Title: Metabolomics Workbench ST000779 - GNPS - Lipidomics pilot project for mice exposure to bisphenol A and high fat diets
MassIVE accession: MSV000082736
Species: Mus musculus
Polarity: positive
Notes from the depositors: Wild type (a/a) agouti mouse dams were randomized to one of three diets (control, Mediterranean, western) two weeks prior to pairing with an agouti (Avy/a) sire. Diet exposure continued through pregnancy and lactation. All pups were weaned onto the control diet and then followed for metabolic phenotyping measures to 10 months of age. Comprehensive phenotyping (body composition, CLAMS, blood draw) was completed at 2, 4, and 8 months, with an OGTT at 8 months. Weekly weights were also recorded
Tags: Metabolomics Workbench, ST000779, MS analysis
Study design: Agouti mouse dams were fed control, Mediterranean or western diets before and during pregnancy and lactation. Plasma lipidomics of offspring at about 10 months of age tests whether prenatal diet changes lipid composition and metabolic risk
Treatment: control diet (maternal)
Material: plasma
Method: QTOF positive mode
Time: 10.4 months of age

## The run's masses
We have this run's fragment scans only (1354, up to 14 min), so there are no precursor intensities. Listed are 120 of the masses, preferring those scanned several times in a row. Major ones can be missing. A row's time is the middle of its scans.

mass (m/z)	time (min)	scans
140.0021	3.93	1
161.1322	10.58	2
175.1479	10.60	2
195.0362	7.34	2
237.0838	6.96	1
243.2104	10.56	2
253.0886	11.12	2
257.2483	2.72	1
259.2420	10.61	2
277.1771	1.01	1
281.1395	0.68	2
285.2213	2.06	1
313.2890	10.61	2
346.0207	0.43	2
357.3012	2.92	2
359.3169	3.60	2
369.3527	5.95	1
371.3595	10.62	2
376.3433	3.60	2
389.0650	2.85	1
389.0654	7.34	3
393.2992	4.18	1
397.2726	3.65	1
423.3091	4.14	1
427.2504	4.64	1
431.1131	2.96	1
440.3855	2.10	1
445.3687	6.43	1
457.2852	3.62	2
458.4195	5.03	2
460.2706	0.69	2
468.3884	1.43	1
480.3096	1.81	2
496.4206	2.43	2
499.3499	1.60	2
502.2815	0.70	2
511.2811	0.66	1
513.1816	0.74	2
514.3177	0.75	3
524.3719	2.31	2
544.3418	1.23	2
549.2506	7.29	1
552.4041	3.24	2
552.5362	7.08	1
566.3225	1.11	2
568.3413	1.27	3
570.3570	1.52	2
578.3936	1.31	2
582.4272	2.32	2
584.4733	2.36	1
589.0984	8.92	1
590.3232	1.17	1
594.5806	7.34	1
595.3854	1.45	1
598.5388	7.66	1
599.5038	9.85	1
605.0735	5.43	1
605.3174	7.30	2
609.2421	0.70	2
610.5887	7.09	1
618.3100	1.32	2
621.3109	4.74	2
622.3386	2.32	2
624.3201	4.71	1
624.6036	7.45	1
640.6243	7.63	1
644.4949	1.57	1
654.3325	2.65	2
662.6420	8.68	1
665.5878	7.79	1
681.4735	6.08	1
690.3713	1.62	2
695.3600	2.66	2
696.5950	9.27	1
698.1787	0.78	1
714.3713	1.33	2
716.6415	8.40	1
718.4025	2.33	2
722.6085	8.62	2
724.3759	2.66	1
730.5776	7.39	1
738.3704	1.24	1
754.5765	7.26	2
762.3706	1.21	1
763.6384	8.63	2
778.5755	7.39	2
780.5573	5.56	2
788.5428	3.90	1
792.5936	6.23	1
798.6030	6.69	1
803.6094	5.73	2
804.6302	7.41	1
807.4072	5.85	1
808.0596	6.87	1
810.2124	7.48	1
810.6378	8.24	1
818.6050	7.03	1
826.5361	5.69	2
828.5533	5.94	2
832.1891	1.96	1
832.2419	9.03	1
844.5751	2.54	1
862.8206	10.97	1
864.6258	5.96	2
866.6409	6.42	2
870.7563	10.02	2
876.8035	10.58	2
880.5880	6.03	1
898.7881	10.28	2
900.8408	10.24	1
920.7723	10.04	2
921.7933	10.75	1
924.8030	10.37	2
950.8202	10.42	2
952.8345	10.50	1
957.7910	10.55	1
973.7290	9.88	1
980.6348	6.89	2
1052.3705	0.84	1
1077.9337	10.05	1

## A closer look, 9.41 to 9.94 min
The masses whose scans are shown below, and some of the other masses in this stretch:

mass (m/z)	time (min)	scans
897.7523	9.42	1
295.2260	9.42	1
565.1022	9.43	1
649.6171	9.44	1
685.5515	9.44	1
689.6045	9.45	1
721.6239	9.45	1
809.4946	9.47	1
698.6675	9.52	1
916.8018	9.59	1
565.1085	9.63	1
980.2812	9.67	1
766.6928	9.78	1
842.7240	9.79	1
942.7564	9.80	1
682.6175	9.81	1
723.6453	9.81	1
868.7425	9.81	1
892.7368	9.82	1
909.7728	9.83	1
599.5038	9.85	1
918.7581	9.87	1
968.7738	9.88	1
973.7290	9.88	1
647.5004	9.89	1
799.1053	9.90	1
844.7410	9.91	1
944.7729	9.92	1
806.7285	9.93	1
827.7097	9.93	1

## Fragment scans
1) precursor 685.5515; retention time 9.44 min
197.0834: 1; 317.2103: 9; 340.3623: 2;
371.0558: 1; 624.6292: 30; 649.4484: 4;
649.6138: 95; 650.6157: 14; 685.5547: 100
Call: Likely inorganic or metal-containing ion.

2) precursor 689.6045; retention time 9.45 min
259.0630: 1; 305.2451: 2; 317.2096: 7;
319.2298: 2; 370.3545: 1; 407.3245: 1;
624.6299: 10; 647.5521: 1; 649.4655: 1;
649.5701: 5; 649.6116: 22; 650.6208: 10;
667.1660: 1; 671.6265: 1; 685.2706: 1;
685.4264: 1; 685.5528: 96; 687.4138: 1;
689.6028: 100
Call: Likely inorganic or metal-containing ion.

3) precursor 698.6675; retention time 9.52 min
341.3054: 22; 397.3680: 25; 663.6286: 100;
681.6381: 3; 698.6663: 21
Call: Tentative composition C43H88NO5+.
Fragment ions: 341.3054 = C21H41O3+; 397.3680 = C25H49O3+; 663.6286 = C43H83O4+ (H2O + NH3 lost); 698.6663 = C43H88NO5+ precursor

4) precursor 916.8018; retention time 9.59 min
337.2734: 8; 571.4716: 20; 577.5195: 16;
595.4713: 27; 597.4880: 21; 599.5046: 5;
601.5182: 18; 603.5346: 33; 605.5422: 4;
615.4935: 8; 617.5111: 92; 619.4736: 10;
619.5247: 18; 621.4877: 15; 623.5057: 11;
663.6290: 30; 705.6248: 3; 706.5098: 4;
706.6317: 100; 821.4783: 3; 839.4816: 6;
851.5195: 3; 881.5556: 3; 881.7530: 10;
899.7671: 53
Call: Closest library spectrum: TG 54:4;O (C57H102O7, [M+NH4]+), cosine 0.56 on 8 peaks; too weak to name it.

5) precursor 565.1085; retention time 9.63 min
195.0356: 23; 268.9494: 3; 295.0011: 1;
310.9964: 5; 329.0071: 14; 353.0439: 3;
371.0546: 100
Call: Candidate ion formulas, none certain: C23H27NaO13P+, score 0.28.

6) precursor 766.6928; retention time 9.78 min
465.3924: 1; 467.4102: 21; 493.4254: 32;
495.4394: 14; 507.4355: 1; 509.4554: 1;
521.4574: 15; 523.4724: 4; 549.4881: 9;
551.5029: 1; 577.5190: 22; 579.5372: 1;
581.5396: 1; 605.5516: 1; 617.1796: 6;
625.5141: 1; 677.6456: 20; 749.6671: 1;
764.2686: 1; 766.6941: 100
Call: [M+NH4]+ of TG 44:1, C47H88O6 (rule-based lipid annotation).
Fragment ions: 467.4102 = C29H55O4+; 493.4254 = C31H57O4+; 521.4574 = C33H61O4+; 523.4724 = C33H63O4+; 549.4881 = C35H65O4+; 577.5190 = C37H69O4+; 579.5372 = C37H71O4+; 677.6456 = C44H85O4+ (C3H7NO2 lost); 766.6941 = C47H92NO6+ precursor

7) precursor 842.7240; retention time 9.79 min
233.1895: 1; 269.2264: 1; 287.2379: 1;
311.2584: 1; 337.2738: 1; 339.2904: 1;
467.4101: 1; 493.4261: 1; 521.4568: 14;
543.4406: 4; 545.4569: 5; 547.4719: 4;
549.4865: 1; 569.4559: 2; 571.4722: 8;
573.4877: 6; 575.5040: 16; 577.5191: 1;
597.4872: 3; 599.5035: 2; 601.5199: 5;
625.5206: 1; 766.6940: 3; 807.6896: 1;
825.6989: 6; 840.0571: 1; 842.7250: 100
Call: Ion formula C53H96NO6+; adduct and structure open. Class: Glycerolipids.
Fragment ions: 287.2379 = C20H31O+; 311.2584 = C19H35O3+; 339.2904 = C21H39O3+; 493.4261 = C31H57O4+; 521.4568 = C33H61O4+; 543.4406 = C35H59O4+; 545.4569 = C35H61O4+; 547.4719 = C35H63O4+; 569.4559 = C37H61O4+; 571.4722 = C37H63O4+; 573.4877 = C37H65O4+; 575.5040 = C37H67O4+; 577.5191 = C37H69O4+; 597.4872 = C39H65O4+; 599.5035 = C39H67O4+; 601.5199 = C39H69O4+; 625.5206 = C41H69O4+; 766.6940 = C47H92NO6+ (C6H4 lost); 807.6896 = C53H91O5+ (H2O + NH3 lost); 825.6989 = C53H93O6+ (NH3 lost); 842.7250 = C53H96NO6+ precursor

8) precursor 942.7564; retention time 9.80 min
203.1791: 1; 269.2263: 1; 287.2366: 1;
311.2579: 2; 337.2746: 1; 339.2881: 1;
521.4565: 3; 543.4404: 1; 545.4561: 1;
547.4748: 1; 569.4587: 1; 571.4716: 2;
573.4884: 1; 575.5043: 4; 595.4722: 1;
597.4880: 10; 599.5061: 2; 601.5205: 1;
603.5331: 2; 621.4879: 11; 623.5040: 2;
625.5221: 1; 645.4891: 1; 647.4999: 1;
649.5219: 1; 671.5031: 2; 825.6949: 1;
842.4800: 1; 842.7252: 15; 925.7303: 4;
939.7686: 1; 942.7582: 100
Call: Ion formula C61H100NO6+; adduct and structure open. Class: Glycerolipids.
Fragment ions: 203.1791 = C15H23+; 269.2263 = C20H29+; 287.2366 = C20H31O+; 311.2579 = C19H35O3+; 521.4565 = C33H61O4+; 543.4404 = C35H59O4+; 545.4561 = C35H61O4+; 547.4748 = C35H63O4+; 571.4716 = C37H63O4+; 573.4884 = C37H65O4+; 575.5043 = C37H67O4+; 595.4722 = C39H63O4+; 597.4880 = C39H65O4+; 599.5061 = C39H67O4+; 601.5205 = C39H69O4+; 621.4879 = C41H65O4+; 623.5040 = C41H67O4+; 625.5221 = C41H69O4+; 645.4891 = C43H65O4+; 671.5031 = C45H67O4+; 842.7252 = C53H96NO6+; 925.7303 = C61H97O6+ (NH3 lost); 942.7582 = C61H100NO6+ precursor

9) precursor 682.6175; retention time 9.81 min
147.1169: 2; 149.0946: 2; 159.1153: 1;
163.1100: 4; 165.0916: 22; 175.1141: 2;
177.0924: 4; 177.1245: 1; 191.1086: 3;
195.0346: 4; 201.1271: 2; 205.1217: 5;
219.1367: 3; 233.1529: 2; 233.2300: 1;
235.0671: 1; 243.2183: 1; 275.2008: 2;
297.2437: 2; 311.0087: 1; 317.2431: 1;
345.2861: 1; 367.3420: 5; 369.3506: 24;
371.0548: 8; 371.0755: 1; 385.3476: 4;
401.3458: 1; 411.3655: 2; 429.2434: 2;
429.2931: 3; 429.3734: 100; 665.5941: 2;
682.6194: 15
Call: Probably CE 18:2;O, C45H76O3, as [M+NH4]+. This scan alone may not settle the call.
Fragment ions: 165.0916 = C10H13O2+; 429.3734 = C29H49O2+; 682.6194 = C45H80NO3+ precursor

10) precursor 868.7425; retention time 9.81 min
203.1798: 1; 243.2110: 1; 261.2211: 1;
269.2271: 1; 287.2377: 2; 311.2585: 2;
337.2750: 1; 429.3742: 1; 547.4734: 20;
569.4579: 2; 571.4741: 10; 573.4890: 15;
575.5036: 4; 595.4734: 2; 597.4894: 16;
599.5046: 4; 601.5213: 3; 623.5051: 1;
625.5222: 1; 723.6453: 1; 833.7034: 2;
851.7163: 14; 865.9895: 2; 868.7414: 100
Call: triacylglycerol; TG 52:6; C55H94O6; [M+NH4]+.
Fragment ions: 243.2110 = C18H27+; 261.2211 = C18H29O+; 269.2271 = C20H29+; 287.2377 = C20H31O+; 311.2585 = C19H35O3+; 337.2750 = C21H37O3+; 429.3742 = C29H49O2+; 547.4734 = C35H63O4+; 569.4579 = C37H61O4+; 571.4741 = C37H63O4+; 573.4890 = C37H65O4+; 575.5036 = C37H67O4+; 595.4734 = C39H63O4+; 597.4894 = C39H65O4+; 599.5046 = C39H67O4+; 601.5213 = C39H69O4+; 623.5051 = C41H67O4+; 833.7034 = C55H93O5+ (H2O + NH3 lost); 851.7163 = C55H95O6+ (NH3 lost); 868.7414 = C55H98NO6+ precursor

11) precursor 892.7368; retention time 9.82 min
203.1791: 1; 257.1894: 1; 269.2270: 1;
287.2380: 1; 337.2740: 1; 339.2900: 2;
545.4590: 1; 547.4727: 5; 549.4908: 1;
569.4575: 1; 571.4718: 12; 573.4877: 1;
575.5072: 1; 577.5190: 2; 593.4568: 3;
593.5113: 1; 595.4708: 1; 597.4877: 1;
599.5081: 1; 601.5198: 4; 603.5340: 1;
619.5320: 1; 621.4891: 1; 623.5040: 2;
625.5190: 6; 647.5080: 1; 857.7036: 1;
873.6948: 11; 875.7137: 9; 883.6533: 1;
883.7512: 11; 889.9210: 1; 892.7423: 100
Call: Lipid: TG 54:8 (C57H94O6, [M+NH4]+). Only the total of carbons and double bonds is known.
Fragment ions: 203.1791 = C15H23+; 269.2270 = C20H29+; 287.2380 = C20H31O+; 337.2740 = C21H37O3+; 339.2900 = C21H39O3+; 545.4590 = C35H61O4+; 547.4727 = C35H63O4+; 549.4908 = C35H65O4+; 569.4575 = C37H61O4+; 571.4718 = C37H63O4+; 573.4877 = C37H65O4+; 575.5072 = C37H67O4+; 577.5190 = C37H69O4+; 593.4568 = C39H61O4+; 597.4877 = C39H65O4+; 601.5198 = C39H69O4+; 603.5340 = C39H71O4+; 619.5320 = C39H71O5+; 621.4891 = C41H65O4+; 623.5040 = C41H67O4+; 625.5190 = C41H69O4+; 647.5080 = C43H67O4+; 857.7036 = C57H93O5+ (H2O + NH3 lost); 875.7137 = C57H95O6+ (NH3 lost); 892.7423 = C57H98NO6+ precursor

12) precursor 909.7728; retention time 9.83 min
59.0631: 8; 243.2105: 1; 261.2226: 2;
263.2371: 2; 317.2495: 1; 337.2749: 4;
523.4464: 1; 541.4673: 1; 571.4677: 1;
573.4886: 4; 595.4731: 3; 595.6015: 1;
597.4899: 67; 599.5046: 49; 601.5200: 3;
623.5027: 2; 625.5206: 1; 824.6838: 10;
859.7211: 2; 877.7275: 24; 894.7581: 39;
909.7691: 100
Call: Tentative composition C57H101N2O6+. This ion alone may not settle the call.
Fragment ions: 337.2749 = C21H37O3+; 597.4899 = C39H65O4+; 909.7691 = C57H101N2O6+ precursor

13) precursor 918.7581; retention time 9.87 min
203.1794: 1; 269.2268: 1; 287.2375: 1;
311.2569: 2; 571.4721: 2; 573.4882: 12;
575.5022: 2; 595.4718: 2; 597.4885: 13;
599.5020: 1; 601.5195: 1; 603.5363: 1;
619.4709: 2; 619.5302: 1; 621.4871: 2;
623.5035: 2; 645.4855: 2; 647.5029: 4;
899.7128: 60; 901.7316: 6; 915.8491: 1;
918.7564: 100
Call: [M+NH4]+ of TG 56:9, C59H96O6 (rule-based lipid annotation).
Fragment ions: 573.4882 = C37H65O4+; 597.4885 = C39H65O4+; 647.5029 = C43H67O4+; 901.7316 = C59H97O6+ (NH3 lost); 918.7564 = C59H100NO6+ precursor

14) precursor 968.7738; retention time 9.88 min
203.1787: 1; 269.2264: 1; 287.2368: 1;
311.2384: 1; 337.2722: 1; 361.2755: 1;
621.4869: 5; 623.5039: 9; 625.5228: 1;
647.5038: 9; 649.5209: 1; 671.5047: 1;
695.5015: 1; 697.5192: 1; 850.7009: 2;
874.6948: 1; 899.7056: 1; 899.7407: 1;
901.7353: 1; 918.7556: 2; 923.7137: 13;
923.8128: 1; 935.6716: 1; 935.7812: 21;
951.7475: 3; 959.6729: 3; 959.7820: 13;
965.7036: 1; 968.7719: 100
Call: Ion formula C63H102NO6+; adduct and structure open. Class: Glycerolipids.
Fragment ions: 311.2384 = C22H31O+; 361.2755 = C23H37O3+; 621.4869 = C41H65O4+; 623.5039 = C41H67O4+; 647.5038 = C43H67O4+; 649.5209 = C43H69O4+; 697.5192 = C47H69O4+; 850.7009 = C62H90O+•; 874.6948 = C56H92NO6+ (C7H10 lost); 918.7556 = C59H100NO6+ (C4H2 lost); 923.7137 = C61H95O6+ (C2H7N lost); 951.7475 = C63H99O6+ (NH3 lost); 968.7719 = C63H102NO6+ precursor

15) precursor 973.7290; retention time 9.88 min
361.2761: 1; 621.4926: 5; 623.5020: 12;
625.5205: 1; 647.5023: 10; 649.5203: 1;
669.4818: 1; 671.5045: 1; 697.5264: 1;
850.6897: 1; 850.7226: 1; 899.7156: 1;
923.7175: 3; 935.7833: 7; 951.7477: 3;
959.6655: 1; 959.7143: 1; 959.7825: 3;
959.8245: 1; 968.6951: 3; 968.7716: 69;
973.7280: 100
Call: Ion formula C63H98NaO6+; adduct and structure open. This ion alone may not settle the call.

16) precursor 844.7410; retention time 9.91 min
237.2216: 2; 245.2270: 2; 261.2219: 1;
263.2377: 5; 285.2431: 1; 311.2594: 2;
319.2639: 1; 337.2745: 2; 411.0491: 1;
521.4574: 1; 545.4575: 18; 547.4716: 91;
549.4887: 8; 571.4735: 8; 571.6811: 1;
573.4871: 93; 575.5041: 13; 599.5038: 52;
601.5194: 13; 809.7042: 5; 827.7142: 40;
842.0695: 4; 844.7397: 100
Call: triacylglycerol; TG 50:4; C53H94O6; [M+NH4]+. Sum composition; the individual chains are not resolved.
Fragment ions: 263.2377 = C18H31O+; 545.4575 = C35H61O4+; 547.4716 = C35H63O4+; 549.4887 = C35H65O4+; 571.4735 = C37H63O4+; 573.4871 = C37H65O4+; 575.5041 = C37H67O4+; 599.5038 = C39H67O4+; 601.5194 = C39H69O4+; 809.7042 = C53H93O5+ (H2O + NH3 lost); 827.7142 = C53H95O6+ (NH3 lost); 844.7397 = C53H98NO6+ precursor

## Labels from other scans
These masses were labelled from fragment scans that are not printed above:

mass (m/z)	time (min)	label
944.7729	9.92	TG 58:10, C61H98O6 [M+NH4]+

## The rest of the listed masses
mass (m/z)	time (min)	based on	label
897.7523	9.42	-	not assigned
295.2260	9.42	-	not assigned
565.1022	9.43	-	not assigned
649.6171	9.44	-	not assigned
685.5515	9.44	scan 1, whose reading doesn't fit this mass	not assigned
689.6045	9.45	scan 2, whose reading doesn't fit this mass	not assigned
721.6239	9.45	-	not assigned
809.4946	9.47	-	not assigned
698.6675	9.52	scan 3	tentatively C43H88NO5+
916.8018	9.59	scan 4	not assigned
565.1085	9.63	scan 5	not assigned
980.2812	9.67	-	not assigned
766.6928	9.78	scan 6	TG 44:1, C47H88O6 [M+NH4]+
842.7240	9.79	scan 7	C53H96NO6+
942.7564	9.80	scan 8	C61H100NO6+
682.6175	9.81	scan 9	likely CE 18:2;O, C45H76O3 [M+NH4]+
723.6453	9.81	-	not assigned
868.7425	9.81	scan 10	TG 52:6, C55H94O6 [M+NH4]+
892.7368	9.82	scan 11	TG 54:8, C57H94O6 [M+NH4]+
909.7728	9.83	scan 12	tentatively C57H101N2O6+
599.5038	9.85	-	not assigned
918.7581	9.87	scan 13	TG 56:9, C59H96O6 [M+NH4]+
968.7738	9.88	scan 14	C63H102NO6+
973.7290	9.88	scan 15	probably C63H98NaO6+
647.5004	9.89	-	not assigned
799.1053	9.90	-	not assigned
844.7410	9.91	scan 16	TG 50:4, C53H94O6 [M+NH4]+
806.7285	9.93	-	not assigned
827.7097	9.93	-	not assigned